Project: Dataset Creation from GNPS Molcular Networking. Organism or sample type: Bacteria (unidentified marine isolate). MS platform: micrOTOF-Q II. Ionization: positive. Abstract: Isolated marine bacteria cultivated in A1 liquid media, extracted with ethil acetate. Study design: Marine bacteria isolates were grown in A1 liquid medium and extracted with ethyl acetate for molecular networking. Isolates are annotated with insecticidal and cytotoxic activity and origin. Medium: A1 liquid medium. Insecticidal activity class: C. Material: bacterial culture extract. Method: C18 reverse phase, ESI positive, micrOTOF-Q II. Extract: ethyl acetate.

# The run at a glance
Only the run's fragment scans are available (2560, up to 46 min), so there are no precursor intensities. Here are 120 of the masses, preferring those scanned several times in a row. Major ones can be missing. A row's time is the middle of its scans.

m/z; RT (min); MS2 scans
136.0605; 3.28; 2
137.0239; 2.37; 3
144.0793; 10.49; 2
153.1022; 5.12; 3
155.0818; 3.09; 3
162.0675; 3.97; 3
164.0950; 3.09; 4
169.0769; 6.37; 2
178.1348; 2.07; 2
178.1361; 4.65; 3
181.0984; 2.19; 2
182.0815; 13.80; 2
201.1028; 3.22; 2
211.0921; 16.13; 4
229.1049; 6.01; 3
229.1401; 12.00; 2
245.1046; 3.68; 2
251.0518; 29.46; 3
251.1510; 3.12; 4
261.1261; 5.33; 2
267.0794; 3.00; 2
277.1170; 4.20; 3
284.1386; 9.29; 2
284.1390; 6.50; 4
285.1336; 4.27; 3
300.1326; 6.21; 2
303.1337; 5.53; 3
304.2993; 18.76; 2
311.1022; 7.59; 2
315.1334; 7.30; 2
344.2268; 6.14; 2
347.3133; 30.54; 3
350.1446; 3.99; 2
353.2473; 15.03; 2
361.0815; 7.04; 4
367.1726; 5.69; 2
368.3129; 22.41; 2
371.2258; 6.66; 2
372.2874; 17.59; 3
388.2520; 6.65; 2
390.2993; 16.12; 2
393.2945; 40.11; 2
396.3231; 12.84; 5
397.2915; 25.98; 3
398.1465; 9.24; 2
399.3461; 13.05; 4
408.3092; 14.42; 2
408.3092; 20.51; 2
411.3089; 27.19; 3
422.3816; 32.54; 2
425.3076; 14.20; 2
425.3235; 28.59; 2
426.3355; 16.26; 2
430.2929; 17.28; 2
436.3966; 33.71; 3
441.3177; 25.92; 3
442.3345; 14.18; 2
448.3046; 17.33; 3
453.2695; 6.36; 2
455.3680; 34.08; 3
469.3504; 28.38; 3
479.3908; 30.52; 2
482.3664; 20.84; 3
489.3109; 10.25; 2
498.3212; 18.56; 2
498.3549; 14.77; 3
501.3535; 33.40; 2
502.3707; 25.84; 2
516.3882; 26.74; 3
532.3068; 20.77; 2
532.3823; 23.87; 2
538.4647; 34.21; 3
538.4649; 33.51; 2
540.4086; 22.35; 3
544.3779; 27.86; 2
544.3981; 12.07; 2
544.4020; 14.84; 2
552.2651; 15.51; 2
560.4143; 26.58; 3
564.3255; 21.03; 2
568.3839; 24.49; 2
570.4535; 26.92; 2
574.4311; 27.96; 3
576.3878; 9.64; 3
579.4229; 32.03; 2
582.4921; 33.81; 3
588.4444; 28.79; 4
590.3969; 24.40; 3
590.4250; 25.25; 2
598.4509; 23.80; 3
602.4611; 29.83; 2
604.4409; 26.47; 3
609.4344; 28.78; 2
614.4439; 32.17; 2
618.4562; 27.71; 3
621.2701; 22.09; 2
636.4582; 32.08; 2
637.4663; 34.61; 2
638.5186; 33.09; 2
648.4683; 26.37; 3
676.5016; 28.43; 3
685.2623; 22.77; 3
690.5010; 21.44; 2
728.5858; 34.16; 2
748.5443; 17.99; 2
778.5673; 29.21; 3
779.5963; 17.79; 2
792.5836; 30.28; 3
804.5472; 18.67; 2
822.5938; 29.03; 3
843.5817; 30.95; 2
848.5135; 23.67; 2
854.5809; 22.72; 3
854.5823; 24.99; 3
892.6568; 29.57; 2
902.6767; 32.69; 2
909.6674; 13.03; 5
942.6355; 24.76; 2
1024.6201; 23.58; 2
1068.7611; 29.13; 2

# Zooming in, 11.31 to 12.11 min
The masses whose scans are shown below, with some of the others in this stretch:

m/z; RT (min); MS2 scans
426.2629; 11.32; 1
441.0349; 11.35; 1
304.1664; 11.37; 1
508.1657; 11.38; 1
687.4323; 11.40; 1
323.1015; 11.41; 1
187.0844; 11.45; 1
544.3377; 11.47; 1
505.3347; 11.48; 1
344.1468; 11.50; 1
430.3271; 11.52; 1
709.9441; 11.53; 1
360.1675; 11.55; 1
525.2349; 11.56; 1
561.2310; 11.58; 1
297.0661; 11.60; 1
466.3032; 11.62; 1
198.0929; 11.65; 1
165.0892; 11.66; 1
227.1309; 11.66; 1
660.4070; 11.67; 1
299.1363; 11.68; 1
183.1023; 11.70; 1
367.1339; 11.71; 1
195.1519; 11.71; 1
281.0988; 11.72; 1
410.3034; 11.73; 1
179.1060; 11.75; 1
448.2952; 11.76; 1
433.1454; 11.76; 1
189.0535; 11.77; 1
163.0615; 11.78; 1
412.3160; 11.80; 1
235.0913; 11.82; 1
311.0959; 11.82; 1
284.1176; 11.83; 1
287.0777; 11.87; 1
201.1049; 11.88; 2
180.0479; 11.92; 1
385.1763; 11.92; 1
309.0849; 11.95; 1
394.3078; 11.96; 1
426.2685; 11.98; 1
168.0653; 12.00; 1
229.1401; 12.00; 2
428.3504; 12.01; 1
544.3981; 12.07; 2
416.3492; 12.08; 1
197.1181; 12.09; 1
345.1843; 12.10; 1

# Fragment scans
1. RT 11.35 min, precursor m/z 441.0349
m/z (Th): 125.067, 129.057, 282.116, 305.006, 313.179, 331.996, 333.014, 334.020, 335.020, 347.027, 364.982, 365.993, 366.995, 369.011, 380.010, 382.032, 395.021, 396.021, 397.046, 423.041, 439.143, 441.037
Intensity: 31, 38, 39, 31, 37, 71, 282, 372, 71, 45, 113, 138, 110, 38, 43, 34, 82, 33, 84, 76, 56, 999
Precursor loses CO2 to 397.046. Formula candidates: C15H13N4O10S+ 0.51. If right, neutral C15H12N4O10S, [M+H]+. Under C15H13N4O10S+: peaks explained: 397.046 C14H13N4O8S+, 382.032 C14H12N3O8S+, 366.995 C12H7N4O8S+, 365.993 C14H8NO9S+. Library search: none.

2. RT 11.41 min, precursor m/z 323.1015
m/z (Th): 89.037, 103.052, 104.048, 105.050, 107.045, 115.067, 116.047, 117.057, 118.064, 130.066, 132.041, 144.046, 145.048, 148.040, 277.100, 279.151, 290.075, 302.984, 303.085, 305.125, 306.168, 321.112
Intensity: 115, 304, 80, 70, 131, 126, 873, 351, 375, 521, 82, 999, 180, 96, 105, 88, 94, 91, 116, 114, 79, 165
Tentative composition C18H15N2O4+.

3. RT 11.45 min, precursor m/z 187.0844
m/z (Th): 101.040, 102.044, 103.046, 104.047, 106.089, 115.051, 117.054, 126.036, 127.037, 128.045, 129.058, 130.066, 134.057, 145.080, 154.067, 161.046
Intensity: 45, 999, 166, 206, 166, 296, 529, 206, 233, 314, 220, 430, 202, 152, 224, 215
Tentative composition C11H11N2O+. This scan alone may not settle the call. Some main peaks are unassigned, so the spectrum may be mixed.

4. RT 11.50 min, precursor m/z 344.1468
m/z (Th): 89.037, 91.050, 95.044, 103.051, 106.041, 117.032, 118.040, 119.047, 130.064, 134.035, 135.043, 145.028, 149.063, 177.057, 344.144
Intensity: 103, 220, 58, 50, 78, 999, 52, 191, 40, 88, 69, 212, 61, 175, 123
Fragment formulas: 145.028 C9H5O2+, 135.043 C8H7O2+, 130.064 C9H8N+, 119.047 C8H7O+, 117.032 C8H5O+, 89.037 C7H5+. Tentatively n-feruloyl-3-methoxytyramine, COc1cc(C=CC(=O)NCCc2ccc(O)c(OC)c2)ccc1O (C19H21NO5, [M+H]+).
Chance of each structure for C19H21NO5 [M+H]+: n-feruloyl-3-methoxytyramine, COc1cc(C=CC(=O)NCCc2ccc(O)c(OC)c2)ccc1O: 62% | none of these: 38%

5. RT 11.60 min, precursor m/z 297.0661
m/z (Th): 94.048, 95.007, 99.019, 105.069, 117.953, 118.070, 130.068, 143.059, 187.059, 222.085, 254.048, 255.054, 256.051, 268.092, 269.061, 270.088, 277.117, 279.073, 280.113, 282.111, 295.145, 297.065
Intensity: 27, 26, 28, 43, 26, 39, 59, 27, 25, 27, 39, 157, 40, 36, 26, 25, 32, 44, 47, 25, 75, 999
Precursor loses C2H2O to 255.054. Tentative composition C17H10N2NaO2+. This ion alone may not settle the call.

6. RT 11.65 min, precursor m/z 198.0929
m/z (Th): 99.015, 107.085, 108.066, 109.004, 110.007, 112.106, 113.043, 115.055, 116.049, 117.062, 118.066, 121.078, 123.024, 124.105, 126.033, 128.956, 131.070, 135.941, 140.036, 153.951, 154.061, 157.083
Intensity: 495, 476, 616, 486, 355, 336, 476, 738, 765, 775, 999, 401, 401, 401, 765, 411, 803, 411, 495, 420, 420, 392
No confident formula. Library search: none.

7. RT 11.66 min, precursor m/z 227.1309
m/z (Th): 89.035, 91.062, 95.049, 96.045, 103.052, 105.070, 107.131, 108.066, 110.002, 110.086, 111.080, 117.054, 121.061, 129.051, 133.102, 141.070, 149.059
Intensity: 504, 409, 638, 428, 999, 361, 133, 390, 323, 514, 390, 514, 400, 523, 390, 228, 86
By mass alone: 105.070 C8H9+. No confident formula. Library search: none.

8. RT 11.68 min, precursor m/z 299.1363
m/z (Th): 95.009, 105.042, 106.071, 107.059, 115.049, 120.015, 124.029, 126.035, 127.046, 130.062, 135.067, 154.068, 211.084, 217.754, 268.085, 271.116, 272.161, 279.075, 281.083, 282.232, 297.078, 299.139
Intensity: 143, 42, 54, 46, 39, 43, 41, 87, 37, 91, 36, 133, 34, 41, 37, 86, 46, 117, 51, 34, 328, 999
No confident formula. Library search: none.

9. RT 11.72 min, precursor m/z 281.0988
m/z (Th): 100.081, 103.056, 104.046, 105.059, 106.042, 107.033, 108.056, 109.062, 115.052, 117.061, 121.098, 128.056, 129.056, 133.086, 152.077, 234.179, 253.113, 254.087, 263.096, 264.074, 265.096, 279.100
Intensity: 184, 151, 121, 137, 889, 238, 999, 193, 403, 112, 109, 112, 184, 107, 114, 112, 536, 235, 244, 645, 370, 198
Precursor loses HCN to 254.087. No confident formula. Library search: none.

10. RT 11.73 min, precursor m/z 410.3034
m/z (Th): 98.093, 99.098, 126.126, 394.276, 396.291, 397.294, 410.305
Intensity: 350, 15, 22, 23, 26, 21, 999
Composition C27H40NO2+; not identified further.

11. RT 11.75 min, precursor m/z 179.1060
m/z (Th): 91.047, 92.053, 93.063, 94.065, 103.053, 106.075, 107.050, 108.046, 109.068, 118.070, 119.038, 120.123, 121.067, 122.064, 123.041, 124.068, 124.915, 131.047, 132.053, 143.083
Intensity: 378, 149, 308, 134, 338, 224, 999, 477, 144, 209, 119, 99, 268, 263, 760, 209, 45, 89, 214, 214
Precursor loses 2 H2O to 143.083, C4H8 to 123.041. No confident formula. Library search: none.

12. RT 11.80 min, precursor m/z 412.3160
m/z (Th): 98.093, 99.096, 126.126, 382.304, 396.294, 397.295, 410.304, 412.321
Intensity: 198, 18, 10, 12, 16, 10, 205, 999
Peaks explained: 382.304 C26H40NO+, 126.126 C8H16N+. Composition C27H42NO2+; not identified further.

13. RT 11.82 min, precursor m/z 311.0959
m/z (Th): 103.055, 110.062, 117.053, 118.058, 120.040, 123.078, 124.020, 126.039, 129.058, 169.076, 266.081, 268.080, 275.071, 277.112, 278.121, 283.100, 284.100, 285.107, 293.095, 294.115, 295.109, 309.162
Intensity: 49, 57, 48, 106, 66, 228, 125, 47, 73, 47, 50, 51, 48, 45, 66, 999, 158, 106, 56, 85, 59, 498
Precursor loses CO to 283.100. C16H15N4OS+; most likely C16H14N4OS as [M+H]+. No structure assigned. This scan alone may not settle the call.

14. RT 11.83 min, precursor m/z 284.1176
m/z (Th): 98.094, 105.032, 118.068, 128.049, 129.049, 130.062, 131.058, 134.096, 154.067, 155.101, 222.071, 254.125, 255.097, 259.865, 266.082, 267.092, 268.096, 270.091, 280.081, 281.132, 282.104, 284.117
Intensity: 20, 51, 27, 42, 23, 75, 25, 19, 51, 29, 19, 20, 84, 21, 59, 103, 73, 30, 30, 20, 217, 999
Tentative composition C19H14N3+. This scan alone may not settle the call.

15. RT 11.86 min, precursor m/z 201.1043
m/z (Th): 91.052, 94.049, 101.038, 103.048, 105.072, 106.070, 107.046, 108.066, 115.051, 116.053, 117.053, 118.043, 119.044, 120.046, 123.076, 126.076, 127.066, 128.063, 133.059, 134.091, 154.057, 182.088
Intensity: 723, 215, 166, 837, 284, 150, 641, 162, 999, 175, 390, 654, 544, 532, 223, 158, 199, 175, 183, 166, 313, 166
No confident formula. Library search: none.

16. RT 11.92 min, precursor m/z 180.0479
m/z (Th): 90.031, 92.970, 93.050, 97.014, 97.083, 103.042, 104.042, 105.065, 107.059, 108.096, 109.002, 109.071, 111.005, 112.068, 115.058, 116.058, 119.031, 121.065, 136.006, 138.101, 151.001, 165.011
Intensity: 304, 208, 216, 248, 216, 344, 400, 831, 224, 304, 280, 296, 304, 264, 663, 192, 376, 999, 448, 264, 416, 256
Peaks explained: 121.065 C8H9O+, 90.031 C6H4N+. Tentative composition C9H10NOS+. Some main peaks are unassigned, so the spectrum may be mixed.

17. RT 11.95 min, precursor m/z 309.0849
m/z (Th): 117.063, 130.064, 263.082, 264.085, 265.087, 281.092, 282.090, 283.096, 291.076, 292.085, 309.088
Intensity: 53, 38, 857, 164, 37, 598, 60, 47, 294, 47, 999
Assigned ions: 291.076 C17H11N2O3+, 281.092 C16H13N2O3+, 263.082 C16H11N2O2+, 130.064 C9H8N+. Likely Flazin, O=C(O)c1cc2c([nH]c3ccccc32)c(-c2ccc(CO)o2)n1 (C17H12N2O4, [M+H]+).
Chance of each structure for C17H12N2O4 [M+H]+: Flazin, O=C(O)c1cc2c([nH]c3ccccc32)c(-c2ccc(CO)o2)n1: 72% | none of these: 28%

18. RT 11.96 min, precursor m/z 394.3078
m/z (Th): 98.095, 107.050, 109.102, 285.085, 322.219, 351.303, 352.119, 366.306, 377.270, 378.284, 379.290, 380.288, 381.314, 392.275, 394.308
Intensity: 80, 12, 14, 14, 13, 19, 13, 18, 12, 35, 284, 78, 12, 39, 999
Tentative composition C27H40NO+. This scan alone may not settle the call.
Chance of each structure for C27H39NO [M+H]+: CC1CCC2C(C)C3C(CC4C5CCC6=CC(=O)C=CC6(C)C5CCC43C)N2C1 (in silico): 11% | none of these: 89%

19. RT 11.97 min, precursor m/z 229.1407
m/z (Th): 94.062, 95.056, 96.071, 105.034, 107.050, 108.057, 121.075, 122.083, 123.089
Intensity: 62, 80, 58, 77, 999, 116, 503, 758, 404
No confident formula. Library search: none.

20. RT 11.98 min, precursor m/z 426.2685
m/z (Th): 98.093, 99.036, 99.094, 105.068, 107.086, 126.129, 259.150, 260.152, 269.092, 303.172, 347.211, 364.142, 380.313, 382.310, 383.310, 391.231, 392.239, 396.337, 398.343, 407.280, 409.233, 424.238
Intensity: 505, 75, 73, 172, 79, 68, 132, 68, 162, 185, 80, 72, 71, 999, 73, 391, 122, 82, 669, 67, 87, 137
Precursor loses H2O + NH3 to 391.231. By mass alone: 126.129 C8H16N+, 107.086 C8H11+. No confident formula. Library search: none.

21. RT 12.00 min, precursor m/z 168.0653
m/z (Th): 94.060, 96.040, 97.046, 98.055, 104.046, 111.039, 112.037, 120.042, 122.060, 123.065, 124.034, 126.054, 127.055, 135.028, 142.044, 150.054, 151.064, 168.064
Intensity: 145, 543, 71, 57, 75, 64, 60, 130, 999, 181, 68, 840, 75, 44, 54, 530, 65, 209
Precursor loses H2O to 150.054, C2H2O to 126.054, CH2O2 to 122.060. Assigned product ions: 150.054 C8H8NO2+, 126.054 C6H8NO2+, 122.060 C7H8NO+, 120.042 C7H6NO+, 112.037 C5H6NO2+. Tentative composition C8H10NO3+.

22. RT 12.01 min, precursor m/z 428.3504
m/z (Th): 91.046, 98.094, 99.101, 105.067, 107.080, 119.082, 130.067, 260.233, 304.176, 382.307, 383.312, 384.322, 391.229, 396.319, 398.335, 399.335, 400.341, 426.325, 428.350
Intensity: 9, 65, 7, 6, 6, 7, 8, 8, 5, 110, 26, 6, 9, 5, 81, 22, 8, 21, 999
Precursor loses CH2O to 398.335, C2H6O to 382.307. No confident formula. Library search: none.

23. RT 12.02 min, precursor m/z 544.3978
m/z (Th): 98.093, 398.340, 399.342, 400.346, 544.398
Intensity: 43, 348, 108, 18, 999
Precursor loses C6H10O4 to 398.340. Tentative composition C33H54NO5+.
Chance of each structure for C33H53NO5 [M+H]+: CC1CCC2C(C)C3CCC4C(CC5C4CC(O)C4CC(OC(=O)CCCCC(=O)O)CCC45C)C3CN2C1 (in silico): 11% | CC1CCC2C(C)C3C(CC4C5CC=C6CC(OC7OC(C)C(O)C(O)C7O)CCC6(C)C5CCC43C)N2C1 (in silico): 3% | none of these: 86%

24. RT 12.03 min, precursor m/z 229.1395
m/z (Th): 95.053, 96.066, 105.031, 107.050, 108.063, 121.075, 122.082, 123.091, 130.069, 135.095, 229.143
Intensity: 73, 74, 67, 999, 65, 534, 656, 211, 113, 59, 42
By mass alone: 108.063 C3H10NO3+. Formula candidates: C11H21N2OS+ 0.09. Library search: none.

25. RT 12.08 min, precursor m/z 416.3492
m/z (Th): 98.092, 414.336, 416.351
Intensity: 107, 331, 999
Composition C27H46NO2+; not identified further.

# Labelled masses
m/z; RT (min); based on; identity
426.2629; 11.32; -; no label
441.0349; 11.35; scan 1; no label
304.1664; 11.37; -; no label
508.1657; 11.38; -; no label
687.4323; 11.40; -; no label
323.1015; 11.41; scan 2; tentatively C18H15N2O4+
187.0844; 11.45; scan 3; tentatively C11H11N2O+ (the spectrum may be mixed)
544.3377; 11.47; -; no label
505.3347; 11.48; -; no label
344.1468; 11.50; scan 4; tentatively n-feruloyl-3-methoxytyramine, C19H21NO5 [M+H]+
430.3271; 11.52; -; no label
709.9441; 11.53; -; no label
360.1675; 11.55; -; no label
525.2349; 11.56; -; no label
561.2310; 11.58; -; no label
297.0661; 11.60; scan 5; tentatively C17H10N2NaO2+
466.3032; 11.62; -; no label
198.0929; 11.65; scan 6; no label
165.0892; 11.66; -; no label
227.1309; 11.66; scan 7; no label
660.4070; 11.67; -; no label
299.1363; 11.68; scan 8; no label
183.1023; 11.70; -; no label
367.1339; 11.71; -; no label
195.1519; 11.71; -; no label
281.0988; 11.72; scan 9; no label
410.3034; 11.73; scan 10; probably C27H40NO2+
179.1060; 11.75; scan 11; no label
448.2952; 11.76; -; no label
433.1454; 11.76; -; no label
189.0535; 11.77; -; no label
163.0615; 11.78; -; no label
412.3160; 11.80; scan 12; probably C27H42NO2+
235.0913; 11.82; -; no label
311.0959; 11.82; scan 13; probably C16H14N4OS [M+H]+
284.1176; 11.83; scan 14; tentatively C19H14N3+
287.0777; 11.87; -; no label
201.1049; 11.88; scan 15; no label
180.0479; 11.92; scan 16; tentatively C9H10NOS+ (the spectrum may be mixed)
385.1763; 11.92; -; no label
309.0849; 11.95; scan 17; likely Flazin, C17H12N2O4 [M+H]+
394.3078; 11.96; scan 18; tentatively C27H40NO+
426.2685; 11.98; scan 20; no label
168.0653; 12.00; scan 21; tentatively C8H10NO3+
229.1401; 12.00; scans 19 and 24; no label
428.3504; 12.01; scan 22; no label
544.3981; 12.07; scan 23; tentatively C33H54NO5+
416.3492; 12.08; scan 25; probably C27H46NO2+
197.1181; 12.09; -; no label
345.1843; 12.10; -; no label